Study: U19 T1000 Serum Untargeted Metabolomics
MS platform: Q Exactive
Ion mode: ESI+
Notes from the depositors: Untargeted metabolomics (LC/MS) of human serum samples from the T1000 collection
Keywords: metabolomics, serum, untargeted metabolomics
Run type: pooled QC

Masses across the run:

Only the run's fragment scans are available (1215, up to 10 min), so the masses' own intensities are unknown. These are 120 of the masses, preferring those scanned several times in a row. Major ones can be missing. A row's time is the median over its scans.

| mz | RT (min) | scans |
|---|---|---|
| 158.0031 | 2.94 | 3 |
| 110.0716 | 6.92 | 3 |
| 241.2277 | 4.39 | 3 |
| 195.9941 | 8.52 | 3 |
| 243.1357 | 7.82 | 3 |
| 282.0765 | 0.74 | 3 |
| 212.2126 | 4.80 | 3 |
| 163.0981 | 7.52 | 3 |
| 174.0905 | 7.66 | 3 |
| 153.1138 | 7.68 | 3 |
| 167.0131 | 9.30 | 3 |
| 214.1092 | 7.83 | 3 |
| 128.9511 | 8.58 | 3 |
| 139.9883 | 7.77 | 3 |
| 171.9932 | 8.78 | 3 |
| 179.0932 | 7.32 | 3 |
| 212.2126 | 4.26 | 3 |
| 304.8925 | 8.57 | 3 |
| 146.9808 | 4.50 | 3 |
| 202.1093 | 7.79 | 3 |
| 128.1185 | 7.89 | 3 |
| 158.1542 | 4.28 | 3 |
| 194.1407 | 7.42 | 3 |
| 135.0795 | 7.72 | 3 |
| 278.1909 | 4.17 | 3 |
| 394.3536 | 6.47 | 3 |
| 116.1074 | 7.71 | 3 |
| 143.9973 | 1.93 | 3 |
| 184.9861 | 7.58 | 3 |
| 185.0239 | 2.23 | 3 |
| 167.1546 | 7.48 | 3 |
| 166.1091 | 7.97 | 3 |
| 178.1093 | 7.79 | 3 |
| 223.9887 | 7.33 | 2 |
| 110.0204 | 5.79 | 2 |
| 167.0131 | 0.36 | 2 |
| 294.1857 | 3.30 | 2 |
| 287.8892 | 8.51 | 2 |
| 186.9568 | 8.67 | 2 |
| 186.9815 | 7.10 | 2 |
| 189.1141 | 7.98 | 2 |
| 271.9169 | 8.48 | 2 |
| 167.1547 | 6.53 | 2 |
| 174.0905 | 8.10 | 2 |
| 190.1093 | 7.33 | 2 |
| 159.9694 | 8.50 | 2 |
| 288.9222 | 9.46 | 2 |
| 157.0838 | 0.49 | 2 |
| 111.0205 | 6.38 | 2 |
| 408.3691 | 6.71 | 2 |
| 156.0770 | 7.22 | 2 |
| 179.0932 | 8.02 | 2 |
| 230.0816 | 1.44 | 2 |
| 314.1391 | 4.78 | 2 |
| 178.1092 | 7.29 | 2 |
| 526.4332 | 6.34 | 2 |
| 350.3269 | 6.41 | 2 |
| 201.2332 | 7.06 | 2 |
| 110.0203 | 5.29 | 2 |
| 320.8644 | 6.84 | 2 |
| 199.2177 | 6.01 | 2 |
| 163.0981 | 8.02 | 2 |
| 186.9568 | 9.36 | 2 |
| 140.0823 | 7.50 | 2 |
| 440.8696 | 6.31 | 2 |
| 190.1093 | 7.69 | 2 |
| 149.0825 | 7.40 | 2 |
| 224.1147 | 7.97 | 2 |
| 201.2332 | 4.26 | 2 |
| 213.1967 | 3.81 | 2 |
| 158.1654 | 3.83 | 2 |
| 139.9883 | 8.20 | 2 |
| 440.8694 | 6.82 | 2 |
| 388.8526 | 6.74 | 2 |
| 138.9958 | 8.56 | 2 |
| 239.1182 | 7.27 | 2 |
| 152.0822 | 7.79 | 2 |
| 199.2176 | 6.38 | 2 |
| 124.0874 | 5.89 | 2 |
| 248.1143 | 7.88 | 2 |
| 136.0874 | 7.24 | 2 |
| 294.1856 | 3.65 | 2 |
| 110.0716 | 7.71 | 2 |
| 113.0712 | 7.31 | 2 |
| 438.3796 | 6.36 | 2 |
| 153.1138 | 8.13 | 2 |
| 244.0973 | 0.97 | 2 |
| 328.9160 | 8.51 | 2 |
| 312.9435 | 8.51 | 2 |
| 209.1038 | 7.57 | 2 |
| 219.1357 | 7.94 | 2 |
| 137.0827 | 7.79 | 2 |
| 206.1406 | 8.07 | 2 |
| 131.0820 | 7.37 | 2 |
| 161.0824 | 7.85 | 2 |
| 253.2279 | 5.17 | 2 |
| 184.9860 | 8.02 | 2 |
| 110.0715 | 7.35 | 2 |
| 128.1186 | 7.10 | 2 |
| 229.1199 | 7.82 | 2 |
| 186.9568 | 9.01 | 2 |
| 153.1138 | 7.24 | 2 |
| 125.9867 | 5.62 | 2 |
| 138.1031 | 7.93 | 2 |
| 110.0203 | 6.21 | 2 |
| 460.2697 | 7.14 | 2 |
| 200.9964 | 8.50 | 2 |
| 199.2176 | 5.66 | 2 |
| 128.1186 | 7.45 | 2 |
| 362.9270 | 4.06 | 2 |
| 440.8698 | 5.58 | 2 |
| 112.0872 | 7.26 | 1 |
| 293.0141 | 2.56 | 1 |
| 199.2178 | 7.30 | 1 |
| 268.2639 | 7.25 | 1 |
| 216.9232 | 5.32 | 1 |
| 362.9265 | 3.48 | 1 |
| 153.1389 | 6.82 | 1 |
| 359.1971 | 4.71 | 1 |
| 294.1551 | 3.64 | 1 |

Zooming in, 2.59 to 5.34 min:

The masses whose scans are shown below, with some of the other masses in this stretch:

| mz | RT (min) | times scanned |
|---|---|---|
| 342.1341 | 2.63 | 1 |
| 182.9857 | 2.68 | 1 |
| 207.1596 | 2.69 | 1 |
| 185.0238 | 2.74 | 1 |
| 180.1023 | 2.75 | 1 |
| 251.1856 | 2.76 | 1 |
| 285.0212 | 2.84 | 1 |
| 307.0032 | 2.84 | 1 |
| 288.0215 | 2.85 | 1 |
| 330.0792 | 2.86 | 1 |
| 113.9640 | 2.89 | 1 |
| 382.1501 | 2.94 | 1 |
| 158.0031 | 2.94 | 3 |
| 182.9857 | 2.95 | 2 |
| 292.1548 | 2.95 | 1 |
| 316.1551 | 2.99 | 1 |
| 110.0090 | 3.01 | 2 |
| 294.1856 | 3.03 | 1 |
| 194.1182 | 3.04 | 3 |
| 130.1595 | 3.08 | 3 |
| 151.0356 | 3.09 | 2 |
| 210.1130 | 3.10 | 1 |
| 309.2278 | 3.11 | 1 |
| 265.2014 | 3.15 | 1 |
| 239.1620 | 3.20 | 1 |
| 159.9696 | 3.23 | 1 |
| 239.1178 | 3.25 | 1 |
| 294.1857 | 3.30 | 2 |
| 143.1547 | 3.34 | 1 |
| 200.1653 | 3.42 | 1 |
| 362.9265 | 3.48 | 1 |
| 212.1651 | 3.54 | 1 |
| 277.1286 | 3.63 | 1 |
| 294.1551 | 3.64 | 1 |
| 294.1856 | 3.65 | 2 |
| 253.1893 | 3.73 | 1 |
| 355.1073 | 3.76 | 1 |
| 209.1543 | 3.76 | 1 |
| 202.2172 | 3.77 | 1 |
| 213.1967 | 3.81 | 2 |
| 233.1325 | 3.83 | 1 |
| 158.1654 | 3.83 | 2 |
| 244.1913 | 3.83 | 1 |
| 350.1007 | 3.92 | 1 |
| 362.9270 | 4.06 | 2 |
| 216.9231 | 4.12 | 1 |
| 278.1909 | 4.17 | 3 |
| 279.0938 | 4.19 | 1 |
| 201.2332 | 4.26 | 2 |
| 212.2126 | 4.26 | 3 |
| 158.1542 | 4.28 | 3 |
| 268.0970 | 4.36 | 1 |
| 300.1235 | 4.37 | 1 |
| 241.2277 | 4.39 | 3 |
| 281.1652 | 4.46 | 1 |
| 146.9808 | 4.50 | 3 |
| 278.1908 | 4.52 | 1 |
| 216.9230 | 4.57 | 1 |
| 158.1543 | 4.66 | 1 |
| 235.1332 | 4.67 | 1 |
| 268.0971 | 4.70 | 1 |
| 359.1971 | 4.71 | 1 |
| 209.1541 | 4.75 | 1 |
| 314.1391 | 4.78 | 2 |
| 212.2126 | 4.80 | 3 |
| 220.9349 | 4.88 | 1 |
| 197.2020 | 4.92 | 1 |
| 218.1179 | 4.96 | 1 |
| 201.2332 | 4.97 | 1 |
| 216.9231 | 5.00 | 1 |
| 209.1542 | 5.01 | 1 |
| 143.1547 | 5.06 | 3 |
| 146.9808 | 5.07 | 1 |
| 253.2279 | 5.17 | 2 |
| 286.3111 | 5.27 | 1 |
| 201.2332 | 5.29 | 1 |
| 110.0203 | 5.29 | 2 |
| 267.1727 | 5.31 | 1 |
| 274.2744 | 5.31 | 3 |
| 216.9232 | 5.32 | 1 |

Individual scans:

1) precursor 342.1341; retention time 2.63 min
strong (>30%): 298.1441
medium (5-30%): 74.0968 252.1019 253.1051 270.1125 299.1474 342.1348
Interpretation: Mass differences fit CO2 to 298.1441. Ranked ion formulas (unconfirmed): C19H20NO5+ 0.90. Assuming C19H20NO5+: assigned ions: 298.1441 C18H20NO3+, 270.1125 C16H16NO3+, 252.1019 C16H14NO2+, 74.0968 C4H12N+.

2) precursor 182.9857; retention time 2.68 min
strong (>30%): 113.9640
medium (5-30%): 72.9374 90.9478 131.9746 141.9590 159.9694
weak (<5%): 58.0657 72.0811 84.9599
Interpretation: Reads as inorganic or metal-containing ion.

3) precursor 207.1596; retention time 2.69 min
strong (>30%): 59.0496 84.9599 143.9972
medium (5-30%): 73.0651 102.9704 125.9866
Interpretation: Likely formula C10H22O4 ([M+H]+, ion C10H23O4+). Much of the strong signal is not assigned to this ion.

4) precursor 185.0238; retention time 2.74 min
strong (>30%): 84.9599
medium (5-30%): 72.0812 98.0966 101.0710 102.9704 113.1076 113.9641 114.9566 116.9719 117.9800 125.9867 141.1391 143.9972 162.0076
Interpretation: Reads as inorganic or metal-containing ion. A better scan would help confirm this.

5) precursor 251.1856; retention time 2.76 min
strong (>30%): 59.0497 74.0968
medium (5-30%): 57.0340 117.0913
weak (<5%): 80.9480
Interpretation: Tentatively Tetrapropylene glycol, CC(O)COC(C)COC(C)COC(C)CO (C12H26O5, [M+H]+). Class: Organooxygen compounds.
Chance of each structure for C12H26O5 [M+H]+: Tetrapropylene glycol, CC(O)COC(C)COC(C)COC(C)CO: 0.55; 3-[3-[3-(3-hydroxypropoxy)propoxy]propoxy]propan-1-ol, OCCCOCCCOCCCOCCCO: 0.04; CC(O)COC(C)COCC(C)OCC(C)O: 0.04; none of these: 0.37
Peak formulas, by exact mass: m/z 57.0340 C3H5O+; m/z 59.0497 C3H7O+; m/z 117.0913 C6H13O2+

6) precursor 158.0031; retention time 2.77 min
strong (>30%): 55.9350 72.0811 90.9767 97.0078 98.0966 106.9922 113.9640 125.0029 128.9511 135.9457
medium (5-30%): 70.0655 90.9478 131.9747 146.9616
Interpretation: Reads as inorganic or metal-containing ion. A better scan would help confirm this.

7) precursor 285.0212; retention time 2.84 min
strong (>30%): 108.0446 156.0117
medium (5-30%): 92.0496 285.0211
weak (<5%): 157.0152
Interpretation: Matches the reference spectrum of Sulfachloropyridazine. Formula C10H9ClN4O2S, ion [M+H]+, structure Nc1ccc(S(=O)(=O)Nc2ccc(Cl)nn2)cc1. The isomer Sulfaclozine (Nc1ccc(S(=O)(=O)Nc2cncc(Cl)n2)cc1) fits about as well.
Peak formulas, by exact mass: m/z 92.0496 C6H6N+; m/z 108.0446 C6H6NO+; m/z 156.0117 C6H6NO2S+; m/z 285.0211 C10H10ClN4O2S+ precursor

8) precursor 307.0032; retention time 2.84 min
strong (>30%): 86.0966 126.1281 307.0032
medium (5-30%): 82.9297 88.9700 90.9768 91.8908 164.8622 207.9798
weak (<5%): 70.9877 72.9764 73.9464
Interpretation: Appears at about the same time as scan 7, and together they fit one molecule, C10H9ClN4O2S, as [M+H]+ there and [M+Na]+ here. That would make the ion C10H9ClN4NaO2S+.

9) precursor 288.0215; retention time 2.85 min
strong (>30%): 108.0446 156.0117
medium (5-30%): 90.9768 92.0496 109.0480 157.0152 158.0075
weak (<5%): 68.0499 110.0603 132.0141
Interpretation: Tentatively Cc1onc(NS(=O)(=O)c2ccc(N)cc2)c1Cl (C10H10ClN3O3S, [M+H]+).
Chance of each structure for C10H10ClN3O3S [M+H]+: Cc1onc(NS(=O)(=O)c2ccc(N)cc2)c1Cl: 0.67; none of these: 0.33
Peak formulas, by exact mass: m/z 68.0499 C4H6N+; m/z 92.0496 C6H6N+; m/z 108.0446 C6H6NO+; m/z 110.0603 C6H8NO+; m/z 156.0117 C6H6NO2S+

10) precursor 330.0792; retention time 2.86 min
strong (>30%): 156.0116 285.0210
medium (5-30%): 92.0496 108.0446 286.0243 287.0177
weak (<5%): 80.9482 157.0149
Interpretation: Mass differences fit C2H7N to 285.0210. Small ions: 108.0446 C6H6NO+, 92.0496 C6H6N+.

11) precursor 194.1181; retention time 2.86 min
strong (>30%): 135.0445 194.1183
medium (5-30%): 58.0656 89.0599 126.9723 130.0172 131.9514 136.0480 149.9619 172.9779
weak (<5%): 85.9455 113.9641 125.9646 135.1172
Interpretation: Best ion formula, uncertain: C11H16NO2+.
Chance of each structure: (3-carboxyphenyl)methyl-trimethylazanium, C[N+](C)(C)Cc1cccc(C(=O)O)c1 as [M]+: 0.34; (4-carboxyphenyl)methyl-trimethylazanium, C[N+](C)(C)Cc1ccc(C(=O)O)cc1 as [M]+: 0.12; 1,3-Benzodioxolylbutanamine, CCC(N)Cc1ccc2c(c1)OCO2 as [M+H]+: 0.05; none of these: 0.49
Peak formulas, by exact mass: m/z 58.0656 C3H8N+; m/z 135.0445 C8H7O2+; m/z 135.1172 C10H15+; m/z 194.1183 C11H16NO2+ precursor

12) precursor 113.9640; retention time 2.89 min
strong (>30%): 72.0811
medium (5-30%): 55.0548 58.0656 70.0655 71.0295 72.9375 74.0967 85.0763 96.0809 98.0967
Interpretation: No confident match or formula.

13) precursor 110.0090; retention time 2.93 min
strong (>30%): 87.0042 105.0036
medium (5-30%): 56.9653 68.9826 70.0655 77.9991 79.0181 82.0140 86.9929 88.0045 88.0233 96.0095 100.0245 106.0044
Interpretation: Reads as magnesium adduct ion (MgC3H4NO2+).

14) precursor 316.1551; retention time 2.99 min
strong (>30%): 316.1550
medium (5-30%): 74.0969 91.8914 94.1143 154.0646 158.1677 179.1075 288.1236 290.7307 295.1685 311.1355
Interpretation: Best ion formula, uncertain: C18H22NO4+.
Chance of each structure for C18H21NO4 [M+H]+: Distichine, COc1c2c(cc3c1OCO3)C13C=CC(OC)CC1N(CC3)C2: 0.10; none of these: 0.90
Peak formulas, by exact mass: m/z 74.0969 C4H12N+; m/z 154.0646 C11H8N+; m/z 179.1075 C11H15O2+; m/z 288.1236 C16H18NO4+; m/z 316.1550 C18H22NO4+ precursor

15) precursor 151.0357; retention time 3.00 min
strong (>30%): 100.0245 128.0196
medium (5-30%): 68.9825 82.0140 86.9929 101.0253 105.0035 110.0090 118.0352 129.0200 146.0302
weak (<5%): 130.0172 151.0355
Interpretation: Reads as magnesium adduct ion (MgC5H7N2O2+).

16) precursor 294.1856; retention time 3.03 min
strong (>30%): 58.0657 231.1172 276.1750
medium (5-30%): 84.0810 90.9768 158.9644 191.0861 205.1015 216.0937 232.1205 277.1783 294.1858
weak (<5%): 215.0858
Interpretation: [M+H]+ of C20H23NO, probably E-10-Hydroxyamitriptyline, CN(C)CCC=C1c2ccccc2CC(O)c2ccccc21. Class: Dibenzocycloheptenes.
Chance of each structure for C20H23NO [M+H]+: E-10-Hydroxyamitriptyline, CN(C)CCC=C1c2ccccc2CC(O)c2ccccc21: 0.72; CN(C)CCCC1(O)c2ccccc2C=Cc2ccccc21: 0.05; none of these: 0.23
Peak formulas, by exact mass: m/z 58.0657 C3H8N+ dimethyliminium; m/z 84.0810 C5H10N+; m/z 191.0861 C15H11+; m/z 205.1015 C16H13+; m/z 216.0937 C17H12+•; m/z 231.1172 C18H15+; m/z 276.1750 C20H22N+; m/z 294.1858 C20H24NO+ precursor

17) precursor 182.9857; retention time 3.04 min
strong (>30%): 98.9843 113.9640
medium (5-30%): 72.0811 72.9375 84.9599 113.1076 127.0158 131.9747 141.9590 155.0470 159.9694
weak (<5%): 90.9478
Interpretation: Reads as inorganic or metal-containing ion.

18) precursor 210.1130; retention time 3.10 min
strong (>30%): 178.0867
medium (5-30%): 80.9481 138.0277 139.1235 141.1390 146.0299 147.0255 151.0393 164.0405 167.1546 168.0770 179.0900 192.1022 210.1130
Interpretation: Best ion formula, uncertain: C11H16NO3+.
Peak formulas, by exact mass: m/z 151.0393 C8H7O3+; m/z 178.0867 C10H12NO2+; m/z 192.1022 C11H14NO2+; m/z 210.1130 C11H16NO3+ precursor

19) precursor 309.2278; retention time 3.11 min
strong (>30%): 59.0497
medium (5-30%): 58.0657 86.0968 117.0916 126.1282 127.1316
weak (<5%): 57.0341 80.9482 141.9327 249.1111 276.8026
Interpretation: Small ions: 126.1282 C8H16N+, 117.0916 C6H13O2+, 86.0968 C5H12N+, 59.0497 C3H7O+, 58.0657 C3H8N+.

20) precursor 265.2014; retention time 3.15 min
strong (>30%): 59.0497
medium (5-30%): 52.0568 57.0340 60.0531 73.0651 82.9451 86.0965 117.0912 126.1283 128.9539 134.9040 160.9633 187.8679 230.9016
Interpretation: Small ions: 126.1283 C8H16N+, 117.0912 C6H13O2+, 86.0965 C5H12N+, 73.0651 C4H9O+, 59.0497 C3H7O+, 57.0340 C3H5O+.

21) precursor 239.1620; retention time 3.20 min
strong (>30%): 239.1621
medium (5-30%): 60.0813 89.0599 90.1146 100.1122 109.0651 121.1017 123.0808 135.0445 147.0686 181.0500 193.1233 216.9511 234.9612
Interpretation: Ion formula C12H24NaO3+; adduct and structure open. This ion alone may not settle the call.

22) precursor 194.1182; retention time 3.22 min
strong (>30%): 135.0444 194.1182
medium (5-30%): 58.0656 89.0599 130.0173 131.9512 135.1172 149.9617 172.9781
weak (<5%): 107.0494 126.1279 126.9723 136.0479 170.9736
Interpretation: Best ion formula, uncertain: C11H16NO2+.
Chance of each structure: (3-carboxyphenyl)methyl-trimethylazanium, C[N+](C)(C)Cc1cccc(C(=O)O)c1 as [M]+: 0.34; (4-carboxyphenyl)methyl-trimethylazanium, C[N+](C)(C)Cc1ccc(C(=O)O)cc1 as [M]+: 0.12; 1,3-Benzodioxolylbutanamine, CCC(N)Cc1ccc2c(c1)OCO2 as [M+H]+: 0.05; none of these: 0.49
Peak formulas, by exact mass: m/z 58.0656 C3H8N+; m/z 107.0494 C7H7O+; m/z 135.0444 C8H7O2+; m/z 135.1172 C10H15+; m/z 194.1182 C11H16NO2+ precursor

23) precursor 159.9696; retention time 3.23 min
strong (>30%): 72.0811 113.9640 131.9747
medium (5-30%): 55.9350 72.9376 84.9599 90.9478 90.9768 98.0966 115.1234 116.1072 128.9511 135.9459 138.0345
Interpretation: Reads as inorganic or metal-containing ion.

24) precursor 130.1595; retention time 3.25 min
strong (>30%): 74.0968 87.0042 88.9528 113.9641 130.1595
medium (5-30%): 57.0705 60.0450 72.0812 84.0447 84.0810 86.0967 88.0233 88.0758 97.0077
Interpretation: Ion formula C8H20N+; adduct and structure open. A better scan would help confirm this. Much of the strong signal is not assigned to this ion.

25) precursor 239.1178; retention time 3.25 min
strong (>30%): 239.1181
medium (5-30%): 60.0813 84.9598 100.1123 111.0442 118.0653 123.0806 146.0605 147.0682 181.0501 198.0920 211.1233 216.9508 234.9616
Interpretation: Best ion formula, uncertain: C15H15N2O+. A better scan would help confirm this.

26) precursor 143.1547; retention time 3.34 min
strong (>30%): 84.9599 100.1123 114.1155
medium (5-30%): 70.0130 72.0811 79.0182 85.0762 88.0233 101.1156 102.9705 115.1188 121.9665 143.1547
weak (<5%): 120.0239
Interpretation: Likely formula C8H18N2 ([M+H]+, ion C8H19N2+).
Peak formulas, by exact mass: m/z 72.0811 C4H10N+; m/z 85.0762 C4H9N2+; m/z 100.1123 C6H14N+; m/z 143.1547 C8H19N2+ precursor

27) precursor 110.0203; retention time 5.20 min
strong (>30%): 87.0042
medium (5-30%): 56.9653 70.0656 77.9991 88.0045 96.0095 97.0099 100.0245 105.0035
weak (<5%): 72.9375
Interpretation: Reads as inorganic or metal-containing ion.

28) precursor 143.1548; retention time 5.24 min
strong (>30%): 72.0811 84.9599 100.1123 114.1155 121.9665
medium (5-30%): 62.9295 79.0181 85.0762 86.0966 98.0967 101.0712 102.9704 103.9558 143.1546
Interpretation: Likely formula C8H18N2 ([M+H]+, ion C8H19N2+).
Peak formulas, by exact mass: m/z 72.0811 C4H10N+; m/z 85.0762 C4H9N2+; m/z 86.0966 C5H12N+; m/z 98.0967 C6H12N+; m/z 100.1123 C6H14N+; m/z 143.1546 C8H19N2+ precursor

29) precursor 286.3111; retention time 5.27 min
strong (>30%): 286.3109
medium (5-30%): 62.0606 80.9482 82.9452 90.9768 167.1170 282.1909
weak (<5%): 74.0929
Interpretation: Best ion formula, uncertain: C18H40NO+. A better scan would help confirm this.

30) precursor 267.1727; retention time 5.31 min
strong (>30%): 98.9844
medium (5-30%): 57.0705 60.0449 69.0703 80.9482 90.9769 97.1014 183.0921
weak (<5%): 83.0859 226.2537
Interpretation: Tentatively Tributyl phosphate, CCCCOP(=O)(OCCCC)OCCCC (C12H27O4P, [M+H]+). Class: Organic phosphoric acids and derivatives.
Chance of each structure for C12H27O4P [M+H]+: Tributyl phosphate, CCCCOP(=O)(OCCCC)OCCCC: 0.61; Triisobutyl phosphate, CC(C)COP(=O)(OCC(C)C)OCC(C)C: 0.06; none of these: 0.33
Peak formulas, by exact mass: m/z 57.0705 C4H9+; m/z 69.0703 C5H9+; m/z 83.0859 C6H11+; m/z 97.1014 C7H13+; m/z 98.9844 H4O4P+

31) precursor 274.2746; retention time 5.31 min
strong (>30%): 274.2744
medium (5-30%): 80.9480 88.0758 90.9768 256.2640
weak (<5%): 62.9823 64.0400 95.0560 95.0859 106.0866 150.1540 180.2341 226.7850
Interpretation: Ion formula C16H36NO2+; adduct and structure open.

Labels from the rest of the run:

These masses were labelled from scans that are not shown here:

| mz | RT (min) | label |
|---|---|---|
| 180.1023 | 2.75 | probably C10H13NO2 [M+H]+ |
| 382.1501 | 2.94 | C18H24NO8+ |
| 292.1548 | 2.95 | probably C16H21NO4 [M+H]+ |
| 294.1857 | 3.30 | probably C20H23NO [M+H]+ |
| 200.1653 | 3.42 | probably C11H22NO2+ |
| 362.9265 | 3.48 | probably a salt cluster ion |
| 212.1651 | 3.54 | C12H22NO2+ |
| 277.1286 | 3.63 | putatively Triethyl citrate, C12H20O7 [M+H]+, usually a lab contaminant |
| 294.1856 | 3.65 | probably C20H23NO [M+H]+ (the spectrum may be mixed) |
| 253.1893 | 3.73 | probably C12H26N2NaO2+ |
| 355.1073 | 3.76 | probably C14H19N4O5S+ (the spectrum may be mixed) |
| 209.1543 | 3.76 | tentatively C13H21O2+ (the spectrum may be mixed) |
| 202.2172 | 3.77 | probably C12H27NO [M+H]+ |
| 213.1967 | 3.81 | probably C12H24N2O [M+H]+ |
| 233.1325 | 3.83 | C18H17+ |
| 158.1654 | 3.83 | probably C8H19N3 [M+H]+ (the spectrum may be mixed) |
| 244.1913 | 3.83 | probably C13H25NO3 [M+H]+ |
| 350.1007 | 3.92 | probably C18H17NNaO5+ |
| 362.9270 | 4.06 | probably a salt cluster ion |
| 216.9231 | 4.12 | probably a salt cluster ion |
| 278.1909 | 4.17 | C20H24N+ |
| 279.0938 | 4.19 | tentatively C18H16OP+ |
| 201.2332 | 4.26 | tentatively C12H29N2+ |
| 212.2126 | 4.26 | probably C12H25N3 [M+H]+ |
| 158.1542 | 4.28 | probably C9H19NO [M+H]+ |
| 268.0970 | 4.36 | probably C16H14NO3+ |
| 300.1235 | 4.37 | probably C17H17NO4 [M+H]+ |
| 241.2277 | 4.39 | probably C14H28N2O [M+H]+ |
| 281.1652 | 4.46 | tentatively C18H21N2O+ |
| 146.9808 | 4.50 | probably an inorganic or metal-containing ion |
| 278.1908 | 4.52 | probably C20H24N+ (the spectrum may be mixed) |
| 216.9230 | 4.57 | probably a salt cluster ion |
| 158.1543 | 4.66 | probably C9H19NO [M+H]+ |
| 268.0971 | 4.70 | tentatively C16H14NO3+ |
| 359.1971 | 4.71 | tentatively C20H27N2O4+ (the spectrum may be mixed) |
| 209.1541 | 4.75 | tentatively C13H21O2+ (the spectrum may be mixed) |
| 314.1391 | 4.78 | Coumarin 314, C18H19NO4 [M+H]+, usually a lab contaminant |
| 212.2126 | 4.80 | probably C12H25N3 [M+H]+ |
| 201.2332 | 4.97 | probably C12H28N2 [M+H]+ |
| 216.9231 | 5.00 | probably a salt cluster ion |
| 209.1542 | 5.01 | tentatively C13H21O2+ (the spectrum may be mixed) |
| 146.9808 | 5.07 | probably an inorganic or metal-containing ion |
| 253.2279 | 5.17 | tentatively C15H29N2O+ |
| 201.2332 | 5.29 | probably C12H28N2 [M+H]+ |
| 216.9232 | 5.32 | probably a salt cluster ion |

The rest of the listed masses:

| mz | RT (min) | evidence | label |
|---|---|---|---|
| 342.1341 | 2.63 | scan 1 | unknown |
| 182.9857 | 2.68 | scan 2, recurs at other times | probably an inorganic or metal-containing ion (perhaps background, or a peak's tail) |
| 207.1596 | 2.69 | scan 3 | probably C10H22O4 [M+H]+ (the spectrum may be mixed) |
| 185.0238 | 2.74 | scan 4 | probably an inorganic or metal-containing ion |
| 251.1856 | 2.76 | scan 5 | tentatively Tetrapropylene glycol, C12H26O5 [M+H]+, usually a lab contaminant |
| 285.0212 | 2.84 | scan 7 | putatively Sulfachloropyridazine or an isomer, C10H9ClN4O2S [M+H]+, often an added standard |
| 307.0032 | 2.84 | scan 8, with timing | probably [M+Na]+ of the molecule that gives 285.0212 (putatively Sulfachloropyridazine or an isomer), often an added standard |
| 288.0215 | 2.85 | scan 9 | tentatively Cc1onc(NS(=O)(=O)c2ccc(N)cc2)c1Cl, C10H10ClN3O3S [M+H]+, often an added standard |
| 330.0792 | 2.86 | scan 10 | unknown |
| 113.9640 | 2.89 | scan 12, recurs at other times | unknown (perhaps background, or a peak's tail) |
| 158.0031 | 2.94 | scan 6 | probably an inorganic or metal-containing ion |
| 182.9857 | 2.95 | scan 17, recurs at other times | probably an inorganic or metal-containing ion (perhaps background, or a peak's tail) |
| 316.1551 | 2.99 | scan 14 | tentatively C18H22NO4+ |
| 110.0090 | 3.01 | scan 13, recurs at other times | probably a magnesium adduct ion (perhaps background, or a peak's tail) |
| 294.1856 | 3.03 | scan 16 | likely E-10-Hydroxyamitriptyline, C20H23NO [M+H]+ |
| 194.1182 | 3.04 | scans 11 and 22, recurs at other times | tentatively C11H16NO2+ (perhaps background, or a peak's tail) |
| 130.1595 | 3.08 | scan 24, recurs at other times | probably C8H20N+ (the spectrum may be mixed) (perhaps background, or a peak's tail) |
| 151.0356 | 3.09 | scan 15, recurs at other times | probably a magnesium adduct ion (perhaps background, or a peak's tail) |
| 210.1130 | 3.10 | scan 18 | tentatively C11H16NO3+ |
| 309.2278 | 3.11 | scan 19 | unknown |
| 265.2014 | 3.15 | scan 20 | unknown |
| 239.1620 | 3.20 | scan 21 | probably C12H24NaO3+ |
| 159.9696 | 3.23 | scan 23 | probably an inorganic or metal-containing ion |
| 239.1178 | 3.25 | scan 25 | tentatively C15H15N2O+ |
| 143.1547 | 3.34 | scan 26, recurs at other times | probably C8H18N2 [M+H]+ (perhaps background, or a peak's tail) |
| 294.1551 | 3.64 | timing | probably [M+NH4]+ of the molecule that gives 277.1286 (putatively Triethyl citrate), usually a lab contaminant |
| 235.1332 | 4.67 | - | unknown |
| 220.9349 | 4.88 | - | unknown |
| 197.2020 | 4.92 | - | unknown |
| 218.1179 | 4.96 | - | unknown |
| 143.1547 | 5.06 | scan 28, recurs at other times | probably C8H18N2 [M+H]+ (perhaps background, or a peak's tail) |
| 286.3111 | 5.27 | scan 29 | tentatively C18H40NO+ |
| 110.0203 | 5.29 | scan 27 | probably an inorganic or metal-containing ion |
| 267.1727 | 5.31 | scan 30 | tentatively Tributyl phosphate, C12H27O4P [M+H]+, usually a lab contaminant |
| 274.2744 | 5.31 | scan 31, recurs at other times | probably C16H36NO2+ (perhaps background, or a peak's tail) |

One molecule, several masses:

- At 2.84 min, 2 masses probably come from one molecule, putatively Sulfachloropyridazine or an isomer (C10H9ClN4O2S), often an added standard: 285.0212 [M+H]+ and 307.0032 [M+Na]+.
- At 3.63 min, 2 masses probably come from one molecule, putatively Triethyl citrate (C12H20O7), usually a lab contaminant: 277.1286 [M+H]+ and 294.1551 [M+NH4]+.